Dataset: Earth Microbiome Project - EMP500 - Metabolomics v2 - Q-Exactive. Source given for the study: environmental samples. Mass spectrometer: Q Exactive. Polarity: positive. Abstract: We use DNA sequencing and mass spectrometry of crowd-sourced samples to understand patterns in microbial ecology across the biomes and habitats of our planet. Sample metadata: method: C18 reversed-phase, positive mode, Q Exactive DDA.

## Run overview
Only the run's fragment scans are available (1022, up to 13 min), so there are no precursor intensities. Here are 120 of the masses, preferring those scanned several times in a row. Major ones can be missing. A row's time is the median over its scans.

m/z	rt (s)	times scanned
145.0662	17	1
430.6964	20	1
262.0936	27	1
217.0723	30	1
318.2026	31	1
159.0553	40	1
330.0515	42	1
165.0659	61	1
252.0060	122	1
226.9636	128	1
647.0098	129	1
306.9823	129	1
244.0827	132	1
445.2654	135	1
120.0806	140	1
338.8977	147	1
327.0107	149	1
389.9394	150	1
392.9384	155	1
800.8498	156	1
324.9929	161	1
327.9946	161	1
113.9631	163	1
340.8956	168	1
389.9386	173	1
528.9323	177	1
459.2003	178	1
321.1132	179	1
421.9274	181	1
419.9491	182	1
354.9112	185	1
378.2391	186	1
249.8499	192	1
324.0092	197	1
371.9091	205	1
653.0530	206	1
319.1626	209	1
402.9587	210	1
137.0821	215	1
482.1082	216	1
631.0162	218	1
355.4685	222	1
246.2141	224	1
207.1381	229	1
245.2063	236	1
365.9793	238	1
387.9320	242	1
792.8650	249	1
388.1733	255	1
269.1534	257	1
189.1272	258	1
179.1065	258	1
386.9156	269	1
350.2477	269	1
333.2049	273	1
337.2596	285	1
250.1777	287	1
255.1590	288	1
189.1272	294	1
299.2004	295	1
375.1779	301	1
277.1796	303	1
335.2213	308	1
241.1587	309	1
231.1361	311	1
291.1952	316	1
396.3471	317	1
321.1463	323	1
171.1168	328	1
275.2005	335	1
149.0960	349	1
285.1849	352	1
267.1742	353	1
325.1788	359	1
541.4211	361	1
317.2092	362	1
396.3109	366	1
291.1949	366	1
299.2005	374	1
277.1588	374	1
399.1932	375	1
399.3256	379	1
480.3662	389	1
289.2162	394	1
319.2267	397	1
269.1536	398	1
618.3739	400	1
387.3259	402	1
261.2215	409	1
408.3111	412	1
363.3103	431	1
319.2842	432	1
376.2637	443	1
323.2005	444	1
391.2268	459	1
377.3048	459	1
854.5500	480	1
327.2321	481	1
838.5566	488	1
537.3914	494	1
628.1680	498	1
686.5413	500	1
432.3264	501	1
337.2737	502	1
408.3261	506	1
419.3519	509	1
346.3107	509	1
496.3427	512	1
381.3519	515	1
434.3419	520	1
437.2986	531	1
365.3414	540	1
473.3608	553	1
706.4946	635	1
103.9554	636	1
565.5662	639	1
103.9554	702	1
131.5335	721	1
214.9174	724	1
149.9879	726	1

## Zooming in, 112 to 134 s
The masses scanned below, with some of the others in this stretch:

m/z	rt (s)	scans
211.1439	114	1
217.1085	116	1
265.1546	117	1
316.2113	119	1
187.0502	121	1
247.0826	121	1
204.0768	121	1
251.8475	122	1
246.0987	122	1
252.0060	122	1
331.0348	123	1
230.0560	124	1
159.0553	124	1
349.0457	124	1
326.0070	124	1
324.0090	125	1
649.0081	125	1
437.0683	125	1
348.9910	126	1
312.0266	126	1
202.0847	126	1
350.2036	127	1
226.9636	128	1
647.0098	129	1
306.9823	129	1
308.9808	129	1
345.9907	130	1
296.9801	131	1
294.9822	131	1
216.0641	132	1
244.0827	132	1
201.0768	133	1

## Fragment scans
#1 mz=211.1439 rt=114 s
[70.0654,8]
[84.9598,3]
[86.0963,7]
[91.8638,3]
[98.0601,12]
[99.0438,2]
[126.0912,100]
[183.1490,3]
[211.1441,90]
Tentatively 1-[3-(2-oxopyrrolidin-1-yl)propyl]pyrrolidin-2-one, O=C1CCCN1CCCN1CCCC1=O (C11H18N2O2, [M+H]+). (p = 0.60).
Structure candidates for C11H18N2O2 [M+H]+, most likely first: 1-[3-(2-oxopyrrolidin-1-yl)propyl]pyrrolidin-2-one, O=C1CCCN1CCCN1CCCC1=O 0.60; none of these 0.40
Annotated peaks: 70.0654 = C4H8N+ loss of C7H11NO2; 86.0963 = C5H12N+ loss of C6H7NO2; 98.0601 = C5H8NO+ loss of C6H11NO; 126.0912 = C7H12NO+ loss of C4H7NO; 211.1441 = C11H19N2O2+ (precursor)

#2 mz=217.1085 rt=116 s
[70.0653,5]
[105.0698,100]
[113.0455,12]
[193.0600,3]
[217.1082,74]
C11H13N4O+; most likely C11H12N4O as [M+H]+. No structure assigned. (p = 0.87).
Annotated peaks: 70.0653 = C4H8N+ loss of C7H5N3O; 105.0698 = C8H9+ loss of C3H4N4O; 217.1082 = C11H13N4O+ (precursor)

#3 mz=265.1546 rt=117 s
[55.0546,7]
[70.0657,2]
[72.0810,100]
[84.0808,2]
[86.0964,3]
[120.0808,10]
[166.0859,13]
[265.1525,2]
[M+H]+ of C14H20N2O3; probably Valylphenylalanine, CC(C)C(N)C(=O)NC(Cc1ccccc1)C(=O)O or a near isomer. (p = 0.77).
Annotated peaks: 55.0546 = C4H7+; 72.0810 = C4H10N+ loss of C10H11NO3; 120.0808 = C8H10N+ loss of C6H11NO3; 166.0859 = C9H12NO2+ loss of C5H9NO; 265.1525 = C14H21N2O3+ (precursor)

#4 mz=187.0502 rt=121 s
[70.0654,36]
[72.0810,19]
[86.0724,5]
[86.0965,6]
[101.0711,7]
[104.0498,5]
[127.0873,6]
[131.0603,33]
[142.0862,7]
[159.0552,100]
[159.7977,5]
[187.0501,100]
The ion is C10H7N2O2+. (p = 0.99).
Annotated peaks: 104.0498 = C7H6N+ loss of C3HNO2; 131.0603 = C8H7N2+ loss of C2O2; 159.0552 = C9H7N2O+ loss of CO; 187.0501 = C10H7N2O2+ (precursor)

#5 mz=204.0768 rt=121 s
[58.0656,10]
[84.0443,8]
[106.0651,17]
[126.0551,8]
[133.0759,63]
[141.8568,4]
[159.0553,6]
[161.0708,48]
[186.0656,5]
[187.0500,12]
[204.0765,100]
The ion is C10H10N3O2+. (p = 1.00).
Annotated peaks: 84.0443 = C4H6NO+ loss of C6H4N2O; 106.0651 = C7H8N+ loss of C3H2N2O2; 126.0551 = C6H8NO2+ loss of C4H2N2; 133.0759 = C8H9N2+ loss of C2HNO2; 159.0553 = C9H7N2O+ loss of CH3NO; 161.0708 = C9H9N2O+ loss of HNCO; 186.0656 = C10H8N3O+ loss of H2O; 187.0500 = C10H7N2O2+ loss of NH3; 204.0765 = C10H10N3O2+ (precursor)

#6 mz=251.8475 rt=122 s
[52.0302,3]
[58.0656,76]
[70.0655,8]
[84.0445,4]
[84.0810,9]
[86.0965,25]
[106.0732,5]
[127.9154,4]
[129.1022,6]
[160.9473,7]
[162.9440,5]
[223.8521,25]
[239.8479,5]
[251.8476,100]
Mass differences fit CO to 223.8521.

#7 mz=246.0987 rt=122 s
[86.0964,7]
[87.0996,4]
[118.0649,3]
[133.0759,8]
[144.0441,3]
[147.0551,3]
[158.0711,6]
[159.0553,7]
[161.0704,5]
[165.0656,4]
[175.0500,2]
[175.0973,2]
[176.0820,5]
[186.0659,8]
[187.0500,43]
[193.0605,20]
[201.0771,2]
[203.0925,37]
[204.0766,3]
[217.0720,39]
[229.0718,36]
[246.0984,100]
Tentatively N=C1NC(=O)C(=C2CCNC(=O)c3[nH]ccc32)N1 (C11H11N5O2, [M+H]+). (p = 0.59).
Structure candidates for C11H11N5O2 [M+H]+, most likely first: N=C1NC(=O)C(=C2CCNC(=O)c3[nH]ccc32)N1 0.59; NC1=NC(=C2CNC(=O)c3[nH]ccc3C2)C(=O)N1 0.06; none of these 0.35
Annotated peaks: 118.0649 = C8H8N+ loss of C3H4N4O2; 133.0759 = C8H9N2+ loss of C3H3N3O2; 144.0441 = C9H6NO+ loss of C2H6N4O; 147.0551 = C8H7N2O+ loss of C3H5N3O; 158.0711 = C9H8N3+ loss of C2H4N2O2; 159.0553 = C9H7N2O+ loss of C2H5N3O; 161.0704 = C9H9N2O+ loss of C2H3N3O; 165.0656 = C8H9N2O2+ loss of C3H3N3; 175.0500 = C9H7N2O2+ loss of C2H5N3; 175.0973 = C9H11N4+ loss of C2HNO2; 176.0820 = C9H10N3O+ loss of C2H2N2O; 186.0659 = C10H8N3O+ loss of CH4N2O; 187.0500 = C10H7N2O2+ loss of CH5N3; 193.0605 = C7H7N5O2+•; 201.0771 = C10H9N4O+ loss of CH3NO; 203.0925 = C10H11N4O+ loss of HNCO; 204.0766 = C10H10N3O2+ loss of CH2N2; 217.0720 = C10H9N4O2+ loss of CH3N; 229.0718 = C11H9N4O2+ loss of NH3; 246.0984 = C11H12N5O2+ (precursor)

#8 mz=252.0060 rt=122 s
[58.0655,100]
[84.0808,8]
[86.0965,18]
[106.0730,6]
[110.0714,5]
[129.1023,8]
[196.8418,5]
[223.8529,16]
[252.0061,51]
No annotation.

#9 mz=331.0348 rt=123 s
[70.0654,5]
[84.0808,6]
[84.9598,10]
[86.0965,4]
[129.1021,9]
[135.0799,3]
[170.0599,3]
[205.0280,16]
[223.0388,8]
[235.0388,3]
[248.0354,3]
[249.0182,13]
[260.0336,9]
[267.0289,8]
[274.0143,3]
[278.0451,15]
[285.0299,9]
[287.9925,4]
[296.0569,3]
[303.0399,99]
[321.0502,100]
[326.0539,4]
Mass differences fit CO to 303.0399. Small ions: 129.1021 C6H13N2O+, 84.0808 C5H10N+.

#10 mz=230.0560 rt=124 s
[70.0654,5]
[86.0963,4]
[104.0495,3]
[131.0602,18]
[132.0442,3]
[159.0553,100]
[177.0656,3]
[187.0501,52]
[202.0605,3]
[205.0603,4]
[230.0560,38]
The ion is C11H8N3O3+. (p = 0.96).
Annotated peaks: 131.0602 = C8H7N2+ loss of C3HNO3; 159.0553 = C9H7N2O+ loss of C2HNO2; 187.0501 = C10H7N2O2+ loss of HNCO; 230.0560 = C11H8N3O3+ (precursor)

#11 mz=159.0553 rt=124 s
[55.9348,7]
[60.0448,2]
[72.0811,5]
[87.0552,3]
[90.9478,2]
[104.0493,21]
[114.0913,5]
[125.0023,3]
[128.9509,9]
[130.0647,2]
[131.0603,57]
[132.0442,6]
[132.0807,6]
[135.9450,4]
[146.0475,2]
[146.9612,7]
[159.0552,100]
The ion is C9H7N2O+. May be an in-source fragment. (p = 0.91).
Annotated peaks: 104.0493 = C7H6N+ loss of C2HNO; 131.0603 = C8H7N2+ loss of CO; 132.0442 = C8H6NO+ loss of HCN; 159.0552 = C9H7N2O+ (precursor)

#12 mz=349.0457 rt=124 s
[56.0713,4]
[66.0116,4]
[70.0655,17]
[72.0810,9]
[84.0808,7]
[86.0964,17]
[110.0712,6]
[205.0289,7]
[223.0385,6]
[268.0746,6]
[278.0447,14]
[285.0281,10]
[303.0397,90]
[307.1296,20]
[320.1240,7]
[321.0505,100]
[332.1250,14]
Candidate ion formulas, none certain: C10H13N4O8S+ 0.13. Mass differences fit CO to 321.0505, CH2O2 to 303.0397. Small ions: 110.0712 C5H8N3+, 86.0964 C5H12N+, 84.0808 C5H10N+, 72.0810 C4H10N+, 70.0655 C4H8N+.

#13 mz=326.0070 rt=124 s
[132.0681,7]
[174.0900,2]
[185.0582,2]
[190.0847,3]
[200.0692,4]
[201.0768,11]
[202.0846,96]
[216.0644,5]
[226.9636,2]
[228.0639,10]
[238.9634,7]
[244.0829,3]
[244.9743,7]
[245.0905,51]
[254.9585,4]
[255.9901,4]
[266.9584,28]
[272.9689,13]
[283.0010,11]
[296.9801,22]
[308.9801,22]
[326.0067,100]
Mass differences fit NH3 to 308.9801, HNCO to 283.0010.

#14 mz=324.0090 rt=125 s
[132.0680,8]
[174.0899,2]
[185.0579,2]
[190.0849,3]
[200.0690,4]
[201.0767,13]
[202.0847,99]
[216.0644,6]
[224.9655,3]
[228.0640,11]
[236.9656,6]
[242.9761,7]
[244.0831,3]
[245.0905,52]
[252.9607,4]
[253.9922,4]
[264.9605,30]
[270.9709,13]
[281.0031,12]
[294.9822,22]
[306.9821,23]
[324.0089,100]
C11H11BrN5O2+; most likely C11H10BrN5O2 as [M+H]+. No structure assigned. (p = 0.99).
Annotated peaks: 201.0767 = C10H9N4O+ loss of CH2BrNO; 202.0847 = C10H10N4O+•; 228.0640 = C11H8N4O2+•; 236.9656 = C9H6BrN2O+ loss of C2H5N3O; 242.9761 = C8H8BrN2O2+ loss of C3H3N3; 245.0905 = C11H11N5O2+•; 253.9922 = C9H9BrN3O+ loss of C2H2N2O; 264.9605 = C10H6BrN2O2+ loss of CH5N3; 270.9709 = C7H6BrN5O2+•; 281.0031 = C10H10BrN4O+ loss of HNCO; 294.9822 = C10H8BrN4O2+ loss of CH3N; 306.9821 = C11H8BrN4O2+ loss of NH3; 324.0089 = C11H11BrN5O2+ (precursor)

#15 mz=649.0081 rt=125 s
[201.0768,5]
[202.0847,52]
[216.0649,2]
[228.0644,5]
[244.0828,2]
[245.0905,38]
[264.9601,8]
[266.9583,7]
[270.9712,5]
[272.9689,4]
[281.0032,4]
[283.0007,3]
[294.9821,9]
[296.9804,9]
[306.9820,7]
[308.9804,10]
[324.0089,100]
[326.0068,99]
Tentative composition C22H21Br2N10O4+. What was isolated is the M+2 isotope of that ion. (p = 0.79)

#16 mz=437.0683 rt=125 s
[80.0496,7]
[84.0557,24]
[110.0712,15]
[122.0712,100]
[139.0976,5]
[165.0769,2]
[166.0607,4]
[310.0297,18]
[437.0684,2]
Candidate ion formulas, none certain: C18H18ClN4O5S+ 0.11. Small ions: 122.0712 C6H8N3+, 110.0712 C5H8N3+, 84.0557 C3H6N3+, 80.0496 C5H6N+.

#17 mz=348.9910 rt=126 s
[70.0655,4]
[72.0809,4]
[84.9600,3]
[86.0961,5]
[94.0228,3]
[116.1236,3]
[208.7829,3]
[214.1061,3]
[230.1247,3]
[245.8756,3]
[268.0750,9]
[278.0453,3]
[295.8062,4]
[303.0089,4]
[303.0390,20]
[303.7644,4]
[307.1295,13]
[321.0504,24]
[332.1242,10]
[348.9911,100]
Small ions: 86.0961 C5H12N+, 72.0809 C4H10N+, 70.0655 C4H8N+.

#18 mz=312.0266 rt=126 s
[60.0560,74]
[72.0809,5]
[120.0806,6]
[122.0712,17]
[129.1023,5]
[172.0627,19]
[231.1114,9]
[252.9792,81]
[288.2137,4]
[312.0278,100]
Small ions: 122.0712 C6H8N3+, 120.0806 C8H10N+, 72.0809 C4H10N+.

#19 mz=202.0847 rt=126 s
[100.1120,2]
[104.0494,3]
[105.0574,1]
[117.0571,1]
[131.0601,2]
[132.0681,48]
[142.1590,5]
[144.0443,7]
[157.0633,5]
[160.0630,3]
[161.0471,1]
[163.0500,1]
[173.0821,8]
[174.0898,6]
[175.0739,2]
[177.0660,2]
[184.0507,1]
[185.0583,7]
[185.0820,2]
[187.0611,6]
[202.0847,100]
Mass differences fit NH3 to 185.0583, CO to 174.0898, CH3NO to 157.0633. Small ions: 173.0821 C9H9N4+, 104.0494 C7H6N+.

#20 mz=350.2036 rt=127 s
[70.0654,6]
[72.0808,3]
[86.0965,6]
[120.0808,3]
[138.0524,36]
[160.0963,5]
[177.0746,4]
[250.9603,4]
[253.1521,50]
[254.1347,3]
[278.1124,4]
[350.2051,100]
C16H29N3NaO4+; most likely C16H29N3O4 as [M+Na]+. No structure assigned. (p = 0.95).
Structure candidates for C16H29N3O4 [M+Na]+, most likely first: Val-Leu-Pro, CC(C)CC(NC(=O)C(N)C(C)C)C(=O)N1CCCC1C(=O)O 0.22; Val-Ile-Pro, CCC(C)C(NC(=O)C(N)C(C)C)C(=O)N1CCCC1C(=O)O 0.14; none of these 0.64
Annotated peaks: 70.0654 = C4H8N+; 72.0808 = C4H10N+; 86.0965 = C5H12N+; 120.0808 = C8H10N+; 138.0524 = C5H9NNaO2+; 160.0963 = C7H14NO3+ loss of C9H15N2NaO; 253.1521 = C11H22N2NaO3+ loss of C5H7NO; 350.2051 = C16H29N3NaO4+ (precursor)

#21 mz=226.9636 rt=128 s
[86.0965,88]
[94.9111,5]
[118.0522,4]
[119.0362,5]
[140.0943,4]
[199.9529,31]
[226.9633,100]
Mass differences fit HCN to 199.9529.

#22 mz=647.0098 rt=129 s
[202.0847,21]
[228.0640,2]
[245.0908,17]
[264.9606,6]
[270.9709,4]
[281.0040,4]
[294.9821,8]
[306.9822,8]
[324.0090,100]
Comes out with scan 14, and together they fit one molecule, C11H10BrN5O2, as [M+H]+ there and [2M+H]+ here. So this ion is probably C22H21Br2N10O4+.
Annotated peaks: 202.0847 = C10H10N4O+•; 245.0908 = C11H11N5O2+•; 264.9606 = C10H6BrN2O2+; 281.0040 = C10H10BrN4O+; 294.9821 = C10H8BrN4O2+; 306.9822 = C11H8BrN4O2+; 324.0090 = C11H11BrN5O2+

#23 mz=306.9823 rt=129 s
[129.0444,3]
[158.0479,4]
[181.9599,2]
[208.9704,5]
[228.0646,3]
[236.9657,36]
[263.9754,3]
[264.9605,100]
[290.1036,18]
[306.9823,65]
Appears at about the same time as scan 14, and the two masses fit one molecule, C11H10BrN5O2, as [M+H]+ there and [M+H-NH3]+ here. So this ion is probably C11H8BrN4O2+.
Annotated peaks: 208.9704 = C8H6BrN2+ loss of C3H2N2O2; 236.9657 = C9H6BrN2O+ loss of C2H2N2O; 264.9605 = C10H6BrN2O2+ loss of CH2N2; 306.9823 = C11H8BrN4O2+ (precursor)

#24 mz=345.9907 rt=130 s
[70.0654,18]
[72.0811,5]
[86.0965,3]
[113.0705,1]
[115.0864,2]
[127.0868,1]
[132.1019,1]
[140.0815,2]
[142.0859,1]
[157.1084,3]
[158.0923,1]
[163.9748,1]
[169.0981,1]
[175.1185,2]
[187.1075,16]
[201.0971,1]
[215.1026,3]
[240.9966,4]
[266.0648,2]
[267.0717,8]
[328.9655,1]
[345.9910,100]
Tentative composition C11H10BrN5NaO2+. This ion alone may not settle the call.

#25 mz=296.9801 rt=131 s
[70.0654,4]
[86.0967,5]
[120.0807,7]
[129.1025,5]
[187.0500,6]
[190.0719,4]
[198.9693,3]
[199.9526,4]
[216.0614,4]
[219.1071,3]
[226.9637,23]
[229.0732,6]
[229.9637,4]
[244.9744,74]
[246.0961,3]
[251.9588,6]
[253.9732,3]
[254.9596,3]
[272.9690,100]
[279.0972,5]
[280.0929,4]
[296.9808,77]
Likely inorganic or metal-containing ion. (p = 0.80)

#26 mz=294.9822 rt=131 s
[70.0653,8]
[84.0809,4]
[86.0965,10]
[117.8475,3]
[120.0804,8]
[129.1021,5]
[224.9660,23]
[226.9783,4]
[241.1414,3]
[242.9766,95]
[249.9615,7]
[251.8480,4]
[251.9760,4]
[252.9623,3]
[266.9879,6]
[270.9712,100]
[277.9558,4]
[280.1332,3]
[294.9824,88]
Likely inorganic or metal-containing ion. (p = 0.80)

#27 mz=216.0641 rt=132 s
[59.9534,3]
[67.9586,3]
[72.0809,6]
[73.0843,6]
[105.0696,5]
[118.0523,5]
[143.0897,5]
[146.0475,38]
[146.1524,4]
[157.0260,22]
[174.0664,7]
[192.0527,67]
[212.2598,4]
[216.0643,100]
Small ions: 105.0696 C8H9+, 72.0809 C4H10N+.

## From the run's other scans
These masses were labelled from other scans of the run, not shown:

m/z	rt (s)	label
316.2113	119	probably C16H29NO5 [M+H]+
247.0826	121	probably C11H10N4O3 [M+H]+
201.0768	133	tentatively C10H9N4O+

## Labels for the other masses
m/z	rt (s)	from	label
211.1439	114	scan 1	tentatively 1-[3-(2-oxopyrrolidin-1-yl)propyl]pyrrolidin-2-one, C11H18N2O2 [M+H]+
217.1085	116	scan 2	probably C11H12N4O [M+H]+
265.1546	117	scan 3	likely Valylphenylalanine or an isomer, C14H20N2O3 [M+H]+
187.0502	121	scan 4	C10H7N2O2+
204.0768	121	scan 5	C10H10N3O2+
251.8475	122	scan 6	no label
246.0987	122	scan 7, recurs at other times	tentatively N=C1NC(=O)C(=C2CCNC(=O)c3[nH]ccc32)N1, C11H11N5O2 [M+H]+ (perhaps background, or a peak's tail)
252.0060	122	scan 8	no label
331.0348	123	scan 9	no label
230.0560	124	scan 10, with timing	probably [M+H-NH3]+ of the molecule that gives 247.0826 (C11H10N4O3)
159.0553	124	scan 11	probably C9H7N2O+
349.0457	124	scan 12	no label
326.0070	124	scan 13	no label
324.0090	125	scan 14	probably C11H10BrN5O2 [M+H]+
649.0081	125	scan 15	perhaps an isotope peak of C22H21Br2N10O4+
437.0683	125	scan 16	no label
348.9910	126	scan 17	no label
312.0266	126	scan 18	no label
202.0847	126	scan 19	no label
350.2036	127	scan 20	probably C16H29N3O4 [M+Na]+
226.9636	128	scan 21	no label
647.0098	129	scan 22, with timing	probably [2M+H]+ of the molecule that gives 324.0090 (C11H10BrN5O2)
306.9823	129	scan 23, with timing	probably [M+H-NH3]+ of the molecule that gives 324.0090 (C11H10BrN5O2)
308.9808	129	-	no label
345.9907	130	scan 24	tentatively C11H10BrN5NaO2+
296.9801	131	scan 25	probably an inorganic or metal-containing ion
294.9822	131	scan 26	probably an inorganic or metal-containing ion
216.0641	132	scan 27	no label
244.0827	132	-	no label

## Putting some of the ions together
- At 121 s, 2 masses probably come from one molecule, C11H10N4O3: 247.0826 [M+H]+ and 230.0560 [M+H-NH3]+.
- At 125 s, 3 masses probably come from one molecule, C11H10BrN5O2: 324.0090 [M+H]+, 647.0098 [2M+H]+ and 306.9823 [M+H-NH3]+.